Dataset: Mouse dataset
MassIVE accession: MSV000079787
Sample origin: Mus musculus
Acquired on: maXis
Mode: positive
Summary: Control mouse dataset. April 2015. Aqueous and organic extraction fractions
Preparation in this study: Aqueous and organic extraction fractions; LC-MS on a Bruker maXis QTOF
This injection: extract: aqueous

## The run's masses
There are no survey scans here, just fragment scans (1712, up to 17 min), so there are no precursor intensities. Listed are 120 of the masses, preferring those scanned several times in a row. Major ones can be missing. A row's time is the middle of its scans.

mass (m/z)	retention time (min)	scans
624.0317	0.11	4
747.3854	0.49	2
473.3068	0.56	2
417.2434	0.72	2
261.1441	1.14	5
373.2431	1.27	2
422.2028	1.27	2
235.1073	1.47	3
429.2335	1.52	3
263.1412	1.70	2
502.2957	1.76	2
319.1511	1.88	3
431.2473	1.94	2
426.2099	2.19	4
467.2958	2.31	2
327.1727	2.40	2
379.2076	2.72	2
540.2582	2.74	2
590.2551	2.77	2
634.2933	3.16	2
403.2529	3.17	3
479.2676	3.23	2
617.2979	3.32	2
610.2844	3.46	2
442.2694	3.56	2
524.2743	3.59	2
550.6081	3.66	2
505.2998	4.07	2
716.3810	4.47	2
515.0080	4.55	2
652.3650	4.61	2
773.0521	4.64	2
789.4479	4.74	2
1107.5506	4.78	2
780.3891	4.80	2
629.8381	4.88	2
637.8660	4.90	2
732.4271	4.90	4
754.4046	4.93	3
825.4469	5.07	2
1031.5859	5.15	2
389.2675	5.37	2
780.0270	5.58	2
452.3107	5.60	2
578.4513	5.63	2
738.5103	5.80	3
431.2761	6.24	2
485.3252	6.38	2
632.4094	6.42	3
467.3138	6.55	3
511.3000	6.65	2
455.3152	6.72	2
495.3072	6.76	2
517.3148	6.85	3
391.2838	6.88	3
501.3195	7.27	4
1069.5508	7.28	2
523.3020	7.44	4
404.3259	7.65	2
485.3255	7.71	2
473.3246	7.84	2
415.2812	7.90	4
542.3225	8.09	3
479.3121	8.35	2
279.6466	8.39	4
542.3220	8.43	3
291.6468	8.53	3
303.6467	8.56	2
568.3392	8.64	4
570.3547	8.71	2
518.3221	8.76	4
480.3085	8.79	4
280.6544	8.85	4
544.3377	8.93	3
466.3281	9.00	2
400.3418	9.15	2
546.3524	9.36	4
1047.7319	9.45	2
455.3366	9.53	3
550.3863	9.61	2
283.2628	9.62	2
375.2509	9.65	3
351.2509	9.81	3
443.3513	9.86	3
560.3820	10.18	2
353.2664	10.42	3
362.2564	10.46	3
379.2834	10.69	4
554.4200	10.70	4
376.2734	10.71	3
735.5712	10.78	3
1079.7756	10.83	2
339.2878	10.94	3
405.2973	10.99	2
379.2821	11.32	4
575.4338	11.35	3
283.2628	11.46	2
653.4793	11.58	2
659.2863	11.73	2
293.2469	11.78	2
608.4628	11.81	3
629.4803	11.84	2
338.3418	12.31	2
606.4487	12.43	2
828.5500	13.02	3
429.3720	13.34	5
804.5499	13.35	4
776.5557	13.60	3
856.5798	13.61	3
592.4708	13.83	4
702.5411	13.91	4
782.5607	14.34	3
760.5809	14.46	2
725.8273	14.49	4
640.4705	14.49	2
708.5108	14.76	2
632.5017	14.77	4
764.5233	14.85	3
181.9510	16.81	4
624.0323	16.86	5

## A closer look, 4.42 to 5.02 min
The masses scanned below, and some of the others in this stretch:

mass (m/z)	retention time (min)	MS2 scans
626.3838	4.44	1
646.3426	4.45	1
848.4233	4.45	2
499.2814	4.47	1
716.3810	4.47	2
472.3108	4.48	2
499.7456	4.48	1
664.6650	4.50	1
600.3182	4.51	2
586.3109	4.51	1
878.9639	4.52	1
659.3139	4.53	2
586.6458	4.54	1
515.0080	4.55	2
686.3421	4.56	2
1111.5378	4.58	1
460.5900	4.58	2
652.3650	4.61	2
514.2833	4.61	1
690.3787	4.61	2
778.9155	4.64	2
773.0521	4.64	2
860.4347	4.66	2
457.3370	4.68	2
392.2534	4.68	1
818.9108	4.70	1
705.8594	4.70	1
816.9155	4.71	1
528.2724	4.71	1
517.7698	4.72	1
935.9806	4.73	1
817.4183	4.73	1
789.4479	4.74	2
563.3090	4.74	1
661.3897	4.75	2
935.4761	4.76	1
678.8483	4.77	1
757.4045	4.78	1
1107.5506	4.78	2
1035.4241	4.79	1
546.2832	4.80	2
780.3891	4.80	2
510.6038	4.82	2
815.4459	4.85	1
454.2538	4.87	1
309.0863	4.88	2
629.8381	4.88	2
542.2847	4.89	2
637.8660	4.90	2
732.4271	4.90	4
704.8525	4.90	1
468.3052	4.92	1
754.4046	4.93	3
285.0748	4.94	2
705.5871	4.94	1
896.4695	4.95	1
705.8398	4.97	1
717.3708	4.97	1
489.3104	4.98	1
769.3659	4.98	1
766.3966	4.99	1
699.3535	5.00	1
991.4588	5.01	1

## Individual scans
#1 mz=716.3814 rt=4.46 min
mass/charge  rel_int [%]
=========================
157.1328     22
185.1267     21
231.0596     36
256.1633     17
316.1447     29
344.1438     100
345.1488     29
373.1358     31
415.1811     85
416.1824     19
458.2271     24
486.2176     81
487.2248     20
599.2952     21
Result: Formula: undetermined. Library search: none.

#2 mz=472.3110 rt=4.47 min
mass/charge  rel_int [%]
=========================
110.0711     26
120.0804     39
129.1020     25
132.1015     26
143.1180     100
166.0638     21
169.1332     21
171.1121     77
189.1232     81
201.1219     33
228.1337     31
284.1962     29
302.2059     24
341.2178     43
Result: By mass alone: 120.0804 C8H10N+. Formula: undetermined. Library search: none.

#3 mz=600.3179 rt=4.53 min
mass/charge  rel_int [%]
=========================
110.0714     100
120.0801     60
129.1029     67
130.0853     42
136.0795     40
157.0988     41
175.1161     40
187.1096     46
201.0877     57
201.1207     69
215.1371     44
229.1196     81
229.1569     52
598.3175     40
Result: By mass alone: 129.1029 C6H13N2O+, 120.0801 C8H10N+. Formula: undetermined. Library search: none.

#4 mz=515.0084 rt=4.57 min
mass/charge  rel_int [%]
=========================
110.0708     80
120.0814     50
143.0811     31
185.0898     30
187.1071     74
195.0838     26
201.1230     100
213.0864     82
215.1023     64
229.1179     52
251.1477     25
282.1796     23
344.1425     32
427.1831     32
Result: By mass alone: 143.0811 C6H11N2O2+, 120.0814 C8H10N+. Formula: undetermined. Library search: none.

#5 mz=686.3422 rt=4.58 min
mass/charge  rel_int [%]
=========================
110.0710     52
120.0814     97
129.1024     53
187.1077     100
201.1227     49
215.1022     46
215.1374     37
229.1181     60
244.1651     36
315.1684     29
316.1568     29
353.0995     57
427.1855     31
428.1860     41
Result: By mass alone: 120.0814 C8H10N+. Formula: undetermined. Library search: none.

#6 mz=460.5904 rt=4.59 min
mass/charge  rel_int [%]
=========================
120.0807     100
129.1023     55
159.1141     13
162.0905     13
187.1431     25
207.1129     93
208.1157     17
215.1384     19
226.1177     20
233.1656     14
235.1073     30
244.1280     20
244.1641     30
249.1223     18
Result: By mass alone: 120.0807 C8H10N+. Formula: undetermined. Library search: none.

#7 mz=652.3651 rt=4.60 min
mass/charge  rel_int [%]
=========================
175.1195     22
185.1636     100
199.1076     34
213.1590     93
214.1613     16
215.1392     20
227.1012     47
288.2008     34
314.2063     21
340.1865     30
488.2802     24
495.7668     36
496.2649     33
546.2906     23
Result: Formula: undetermined. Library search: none.

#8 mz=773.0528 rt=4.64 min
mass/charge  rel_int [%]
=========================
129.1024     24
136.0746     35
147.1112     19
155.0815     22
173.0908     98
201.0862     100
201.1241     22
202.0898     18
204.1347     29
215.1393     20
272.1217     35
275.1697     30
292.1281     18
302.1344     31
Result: Formula: undetermined. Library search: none.

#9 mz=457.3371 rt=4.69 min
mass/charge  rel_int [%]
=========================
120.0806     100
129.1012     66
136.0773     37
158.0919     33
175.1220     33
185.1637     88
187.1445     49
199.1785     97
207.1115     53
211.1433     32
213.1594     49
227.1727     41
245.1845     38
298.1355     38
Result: By mass alone: 120.0806 C8H10N+. Formula: undetermined. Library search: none.

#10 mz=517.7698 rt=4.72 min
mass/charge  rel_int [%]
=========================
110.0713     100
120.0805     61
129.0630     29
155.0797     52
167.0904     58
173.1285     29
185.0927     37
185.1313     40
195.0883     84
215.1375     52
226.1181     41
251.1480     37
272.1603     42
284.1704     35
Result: By mass alone: 120.0805 C8H10N+. Formula: undetermined. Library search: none.

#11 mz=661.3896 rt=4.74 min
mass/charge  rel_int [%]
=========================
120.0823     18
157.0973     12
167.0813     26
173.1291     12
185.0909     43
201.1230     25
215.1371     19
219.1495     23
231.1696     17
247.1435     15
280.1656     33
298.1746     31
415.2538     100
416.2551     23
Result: C33H53N6O8+; most likely C33H52N6O8 as [M+H]+. No structure assigned. (p = 0.77).
Assigned peaks: 157.0973: C7H13N2O2+; 167.0813: C8H11N2O2+; 173.1291: C8H17N2O2+; 185.0909: C8H13N2O3+; 201.1230: C9H17N2O3+; 219.1495: C13H19N2O+; 231.1696: C11H23N2O3+; 247.1435: C14H19N2O2+; 280.1656: C14H22N3O3+; 298.1746: C14H24N3O4+
Possible structures for C33H52N6O8 [M+H]+ (probability): CC(C)CC(NC(=O)C(CO)NC(=O)C1CCCN1C(=O)C(Cc1ccccc1)NC(=O)C(N)C(C)C)C(=O)NC(C(=O)O)C(C)C (in silico) 12%; not listed 88%

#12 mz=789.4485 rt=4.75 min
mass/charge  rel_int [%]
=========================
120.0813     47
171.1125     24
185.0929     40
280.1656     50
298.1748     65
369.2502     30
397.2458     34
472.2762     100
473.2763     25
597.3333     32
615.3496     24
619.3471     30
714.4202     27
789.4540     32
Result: C38H61N8O10+; most likely C38H60N8O10 as [M+H]+. No structure assigned. (p = 0.94).
Assigned peaks: 120.0813: C8H10N+; 171.1125: C8H15N2O2+; 185.0929: C8H13N2O3+; 280.1656: C14H22N3O3+; 298.1748: C14H24N3O4+; 472.2762: C21H38N5O7+; 714.4202: C36H56N7O8+; 789.4540: C38H61N8O10+ precursor

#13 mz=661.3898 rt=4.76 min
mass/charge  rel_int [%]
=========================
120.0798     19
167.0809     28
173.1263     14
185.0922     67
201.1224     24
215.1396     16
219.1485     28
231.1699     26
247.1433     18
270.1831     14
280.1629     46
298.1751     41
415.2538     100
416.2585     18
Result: C33H53N6O8+; most likely C33H52N6O8 as [M+H]+. No structure assigned. (p = 0.77).
Assigned peaks: 120.0798: C8H10N+; 167.0809: C8H11N2O2+; 185.0922: C8H13N2O3+; 201.1224: C9H17N2O3+; 215.1396: C10H19N2O3+; 219.1485: C13H19N2O+; 231.1699: C11H23N2O3+; 247.1433: C14H19N2O2+; 298.1751: C14H24N3O4+; 415.2538: C19H35N4O6+
Possible structures for C33H52N6O8 [M+H]+ (probability): CC(C)CC(NC(=O)C(CO)NC(=O)C1CCCN1C(=O)C(Cc1ccccc1)NC(=O)C(N)C(C)C)C(=O)NC(C(=O)O)C(C)C (in silico) 12%; not listed 88%

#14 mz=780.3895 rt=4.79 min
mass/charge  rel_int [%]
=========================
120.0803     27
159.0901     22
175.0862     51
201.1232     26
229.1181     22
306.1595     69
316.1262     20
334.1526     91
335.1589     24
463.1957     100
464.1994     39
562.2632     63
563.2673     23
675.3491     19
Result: By mass alone: 120.0803 C8H10N+. Formula: undetermined. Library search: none.

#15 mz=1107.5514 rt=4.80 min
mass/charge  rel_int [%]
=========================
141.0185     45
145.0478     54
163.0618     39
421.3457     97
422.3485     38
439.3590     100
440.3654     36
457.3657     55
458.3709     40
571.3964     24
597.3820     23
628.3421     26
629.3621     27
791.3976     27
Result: Likely Soyasaponin A2, CC1(C)CC2C3=CCC4C5(C)CCC(OC6OC(C(=O)O)C(O)C(O)C6OC6OC(CO)C(O)C(O)C6O)C(C)(CO)C5CCC4(C)C3(C)CCC2(C)C(OC2OCC(O)C(OC3OC(CO)C(O)C(O)C3O)C2O)C1O or a close isomer (C53H86O24, [M+H]+). (p = 0.77).
Assigned peaks: 141.0185: C6H5O4+; 421.3457: C30H45O+; 439.3590: C30H47O2+; 440.3654: C30H48O2+•; 457.3657: C30H49O3+; 628.3421: C32H52O12+•
Possible structures for C53H86O24 [M+H]+ (probability): Soyasaponin A2, CC1(C)CC2C3=CCC4C5(C)CCC(OC6OC(C(=O)O)C(O)C(O)C6OC6OC(CO)C(O)C(O)C6O)C(C)(CO)C5CCC4(C)C3(C)CCC2(C)C(OC2OCC(O)C(OC3OC(CO)C(O)C(O)C3O)C2O)C1O 48%; CC1(C)CC2C3=CCC4C5(C)CCC(OC6OC(C(=O)O)C(O)C(O)C6OC6OC(CO)C(O)C(O)C6O)C(C)(CO)C5CCC4(C)C3(C)CCC2(C)C(OC2OCC(O)C(O)C2OC2OC(CO)C(O)C(O)C2O)C1O 12%; CC1(C)CC2C3=CCC4C5(C)CCC(OC6OC(C(=O)O)C(O)C(O)C6OC6OC(CO)C(O)C(O)C6OC6OC(CO)C(O)C(O)C6O)C(C)(CO)C5CCC4(C)C3(C)CCC2(C)C(OC2OCC(O)C(O)C2O)C1O 5%; not listed 35%

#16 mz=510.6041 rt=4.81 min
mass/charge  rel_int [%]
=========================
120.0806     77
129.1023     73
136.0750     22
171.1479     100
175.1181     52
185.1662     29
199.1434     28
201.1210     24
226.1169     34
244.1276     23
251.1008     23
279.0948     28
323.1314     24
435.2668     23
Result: By mass alone: 120.0806 C8H10N+. Formula: undetermined. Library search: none.

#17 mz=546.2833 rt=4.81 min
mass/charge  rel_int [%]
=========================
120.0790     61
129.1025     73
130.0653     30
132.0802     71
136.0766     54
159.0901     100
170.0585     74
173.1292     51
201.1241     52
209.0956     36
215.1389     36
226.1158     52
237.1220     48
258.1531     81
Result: By mass alone: 136.0766 C8H10NO+, 132.0802 C9H10N+, 130.0653 C9H8N+. Formula: undetermined. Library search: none.

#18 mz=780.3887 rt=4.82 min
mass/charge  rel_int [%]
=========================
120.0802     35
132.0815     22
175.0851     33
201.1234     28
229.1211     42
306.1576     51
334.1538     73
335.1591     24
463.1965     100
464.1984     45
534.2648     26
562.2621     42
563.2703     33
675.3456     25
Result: By mass alone: 132.0815 C9H10N+, 120.0802 C8H10N+. Formula: undetermined. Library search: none.

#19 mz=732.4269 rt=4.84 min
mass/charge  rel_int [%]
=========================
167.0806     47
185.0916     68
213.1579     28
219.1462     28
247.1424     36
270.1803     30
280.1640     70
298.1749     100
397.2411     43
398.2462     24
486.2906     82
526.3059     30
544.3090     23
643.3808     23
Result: Ion formula probably C36H58N7O9+. (p = 0.69).
Assigned peaks: 167.0806: C8H11N2O2+; 185.0916: C8H13N2O3+; 270.1803: C13H24N3O3+; 298.1749: C14H24N3O4+; 526.3059: C33H40N3O3+; 643.3808: C33H51N6O7+

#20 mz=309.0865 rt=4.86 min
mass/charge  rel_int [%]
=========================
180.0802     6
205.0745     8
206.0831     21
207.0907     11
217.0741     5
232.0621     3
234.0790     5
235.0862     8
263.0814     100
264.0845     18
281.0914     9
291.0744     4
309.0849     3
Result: [M+H]+ of C17H12N2O4, probably Flazin, O=C(O)c1cc2c([nH]c3ccccc32)c(-c2ccc(CO)o2)n1. (p = 0.81). Likely class: Harmala alkaloids.
Assigned peaks: 180.0802: C13H10N+; 205.0745: C14H9N2+; 206.0831: C14H10N2+•; 207.0907: C14H11N2+; 235.0862: C15H11N2O+; 263.0814: C16H11N2O2+; 281.0914: C16H13N2O3+; 291.0744: C17H11N2O3+; 309.0849: C17H13N2O4+ precursor
Possible structures for C17H12N2O4 [M+H]+ (probability): Flazin, O=C(O)c1cc2c([nH]c3ccccc32)c(-c2ccc(CO)o2)n1 81%; not listed 19%

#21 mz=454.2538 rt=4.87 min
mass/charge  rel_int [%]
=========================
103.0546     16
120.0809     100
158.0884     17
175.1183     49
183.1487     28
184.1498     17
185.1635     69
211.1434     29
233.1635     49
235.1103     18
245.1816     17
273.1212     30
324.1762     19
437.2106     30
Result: By mass alone: 120.0809 C8H10N+, 103.0546 C8H7+. Formula: undetermined. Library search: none.

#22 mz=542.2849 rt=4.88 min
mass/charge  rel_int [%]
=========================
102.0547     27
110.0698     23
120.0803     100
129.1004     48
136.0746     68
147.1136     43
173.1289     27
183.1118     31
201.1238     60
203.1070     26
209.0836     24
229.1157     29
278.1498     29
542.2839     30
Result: By mass alone: 120.0803 C8H10N+, 102.0547 C4H8NO2+. Formula: undetermined. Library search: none.

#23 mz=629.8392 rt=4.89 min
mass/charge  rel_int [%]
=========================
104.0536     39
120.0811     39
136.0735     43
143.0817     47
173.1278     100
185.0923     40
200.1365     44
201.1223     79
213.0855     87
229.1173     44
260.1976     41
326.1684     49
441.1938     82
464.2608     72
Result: By mass alone: 120.0811 C8H10N+. Formula: undetermined. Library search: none.

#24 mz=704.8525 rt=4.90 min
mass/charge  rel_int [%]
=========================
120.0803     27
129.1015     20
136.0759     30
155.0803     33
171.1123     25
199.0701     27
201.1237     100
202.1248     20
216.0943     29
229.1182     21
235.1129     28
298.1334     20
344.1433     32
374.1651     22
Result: By mass alone: 120.0803 C8H10N+. Formula: undetermined. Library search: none.

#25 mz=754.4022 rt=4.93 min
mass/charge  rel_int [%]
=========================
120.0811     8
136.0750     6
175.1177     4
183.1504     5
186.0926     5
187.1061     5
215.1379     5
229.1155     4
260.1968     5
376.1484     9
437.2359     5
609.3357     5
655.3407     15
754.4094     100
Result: By mass alone: 120.0811 C8H10N+. Formula: undetermined. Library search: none.

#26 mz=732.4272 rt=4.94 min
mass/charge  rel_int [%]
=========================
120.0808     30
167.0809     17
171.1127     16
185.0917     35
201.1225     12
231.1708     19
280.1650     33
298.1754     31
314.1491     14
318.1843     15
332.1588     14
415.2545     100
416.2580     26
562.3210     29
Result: C36H58N7O9+; most likely C36H57N7O9 as [M+H]+. No structure assigned. (p = 0.92).
Assigned peaks: 120.0808: C8H10N+; 167.0809: C8H11N2O2+; 171.1127: C8H15N2O2+; 185.0917: C8H13N2O3+; 201.1225: C9H17N2O3+; 231.1708: C11H23N2O3+; 280.1650: C14H22N3O3+; 314.1491: C17H20N3O3+; 318.1843: C22H24NO+; 415.2545: C19H35N4O6+

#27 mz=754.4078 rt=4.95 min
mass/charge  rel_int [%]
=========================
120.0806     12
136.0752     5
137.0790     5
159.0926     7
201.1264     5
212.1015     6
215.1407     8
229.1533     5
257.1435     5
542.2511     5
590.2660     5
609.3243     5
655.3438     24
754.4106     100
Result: Appears at about the same time as scan 26, and the two masses fit one molecule, C36H57N7O9, as [M+H]+ there and [M+Na]+ here. So this ion is probably C36H57N7NaO9+.
Assigned peaks: 120.0806: C8H10N+; 136.0752: C8H10NO+; 159.0926: C10H11N2+; 201.1264: C14H17O+; 215.1407: C13H20NaO+; 754.4106: C36H57N7NaO9+ precursor

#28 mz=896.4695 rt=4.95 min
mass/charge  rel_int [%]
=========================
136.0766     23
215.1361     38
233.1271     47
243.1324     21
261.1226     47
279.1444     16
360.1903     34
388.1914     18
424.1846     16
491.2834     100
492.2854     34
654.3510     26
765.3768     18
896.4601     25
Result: By mass alone: 136.0766 C8H10NO+. Formula: undetermined. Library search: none.

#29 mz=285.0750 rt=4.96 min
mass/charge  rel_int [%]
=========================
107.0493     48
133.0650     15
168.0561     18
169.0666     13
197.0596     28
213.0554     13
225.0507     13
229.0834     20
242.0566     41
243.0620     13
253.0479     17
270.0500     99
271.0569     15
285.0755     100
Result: C16H13O5+; most likely C16H12O5 as [M+H]+. No structure assigned.

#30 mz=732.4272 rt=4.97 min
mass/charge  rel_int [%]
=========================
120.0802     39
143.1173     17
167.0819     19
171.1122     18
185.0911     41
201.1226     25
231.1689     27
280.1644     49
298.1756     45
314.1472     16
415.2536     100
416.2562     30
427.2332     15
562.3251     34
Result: C36H58N7O9+; most likely C36H57N7O9 as [M+H]+. No structure assigned. (p = 0.91).
Assigned peaks: 120.0802: C8H10N+; 143.1173: C7H15N2O+; 167.0819: C8H11N2O2+; 171.1122: C8H15N2O2+; 185.0911: C8H13N2O3+; 201.1226: C9H17N2O3+; 280.1644: C14H22N3O3+

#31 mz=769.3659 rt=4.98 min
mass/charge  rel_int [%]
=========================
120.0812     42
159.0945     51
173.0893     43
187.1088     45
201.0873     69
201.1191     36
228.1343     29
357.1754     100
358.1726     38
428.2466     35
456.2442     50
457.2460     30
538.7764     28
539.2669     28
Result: By mass alone: 120.0812 C8H10N+. Formula: undetermined. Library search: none.

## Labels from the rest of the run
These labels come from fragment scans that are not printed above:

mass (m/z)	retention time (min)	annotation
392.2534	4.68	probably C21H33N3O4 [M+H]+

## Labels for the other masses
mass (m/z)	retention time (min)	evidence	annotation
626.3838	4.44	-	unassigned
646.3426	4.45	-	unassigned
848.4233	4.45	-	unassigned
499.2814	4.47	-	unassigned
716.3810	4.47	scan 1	unassigned
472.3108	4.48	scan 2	unassigned
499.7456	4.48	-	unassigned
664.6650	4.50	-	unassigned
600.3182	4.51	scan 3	unassigned
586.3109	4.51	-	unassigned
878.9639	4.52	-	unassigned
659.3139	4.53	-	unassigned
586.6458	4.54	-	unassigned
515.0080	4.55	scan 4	unassigned
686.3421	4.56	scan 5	unassigned
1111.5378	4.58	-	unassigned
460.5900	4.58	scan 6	unassigned
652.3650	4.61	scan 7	unassigned
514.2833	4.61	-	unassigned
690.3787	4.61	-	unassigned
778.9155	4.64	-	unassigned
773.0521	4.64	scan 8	unassigned
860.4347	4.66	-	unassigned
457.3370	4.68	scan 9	unassigned
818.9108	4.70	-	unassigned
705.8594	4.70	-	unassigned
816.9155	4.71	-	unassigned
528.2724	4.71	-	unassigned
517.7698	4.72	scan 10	unassigned
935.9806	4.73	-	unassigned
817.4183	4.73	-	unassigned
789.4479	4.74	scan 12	probably C38H60N8O10 [M+H]+
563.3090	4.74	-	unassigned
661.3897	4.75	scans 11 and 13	probably C33H52N6O8 [M+H]+
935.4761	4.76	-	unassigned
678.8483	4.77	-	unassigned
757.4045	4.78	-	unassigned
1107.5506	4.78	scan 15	likely Soyasaponin A2 or an isomer, C53H86O24 [M+H]+
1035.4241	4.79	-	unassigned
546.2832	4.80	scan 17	unassigned
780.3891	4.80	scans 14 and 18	unassigned
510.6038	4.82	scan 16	unassigned
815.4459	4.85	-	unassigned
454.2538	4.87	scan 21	unassigned
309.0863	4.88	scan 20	likely Flazin, C17H12N2O4 [M+H]+
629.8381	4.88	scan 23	unassigned
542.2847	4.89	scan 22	unassigned
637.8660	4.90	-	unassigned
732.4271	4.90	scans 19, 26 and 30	probably C36H57N7O9 [M+H]+
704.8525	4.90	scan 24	unassigned
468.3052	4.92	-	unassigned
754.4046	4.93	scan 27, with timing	probably [M+Na]+ of the molecule that gives 732.4271 (C36H57N7O9)
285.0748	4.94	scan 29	probably C16H12O5 [M+H]+
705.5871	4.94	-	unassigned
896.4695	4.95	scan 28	unassigned
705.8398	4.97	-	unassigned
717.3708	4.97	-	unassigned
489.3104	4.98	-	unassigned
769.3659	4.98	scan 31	unassigned
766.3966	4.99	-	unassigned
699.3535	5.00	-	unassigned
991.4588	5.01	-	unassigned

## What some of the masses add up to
- At 4.90 min, 2 masses probably come from one molecule, C36H57N7O9: 732.4271 [M+H]+ and 754.4046 [M+Na]+.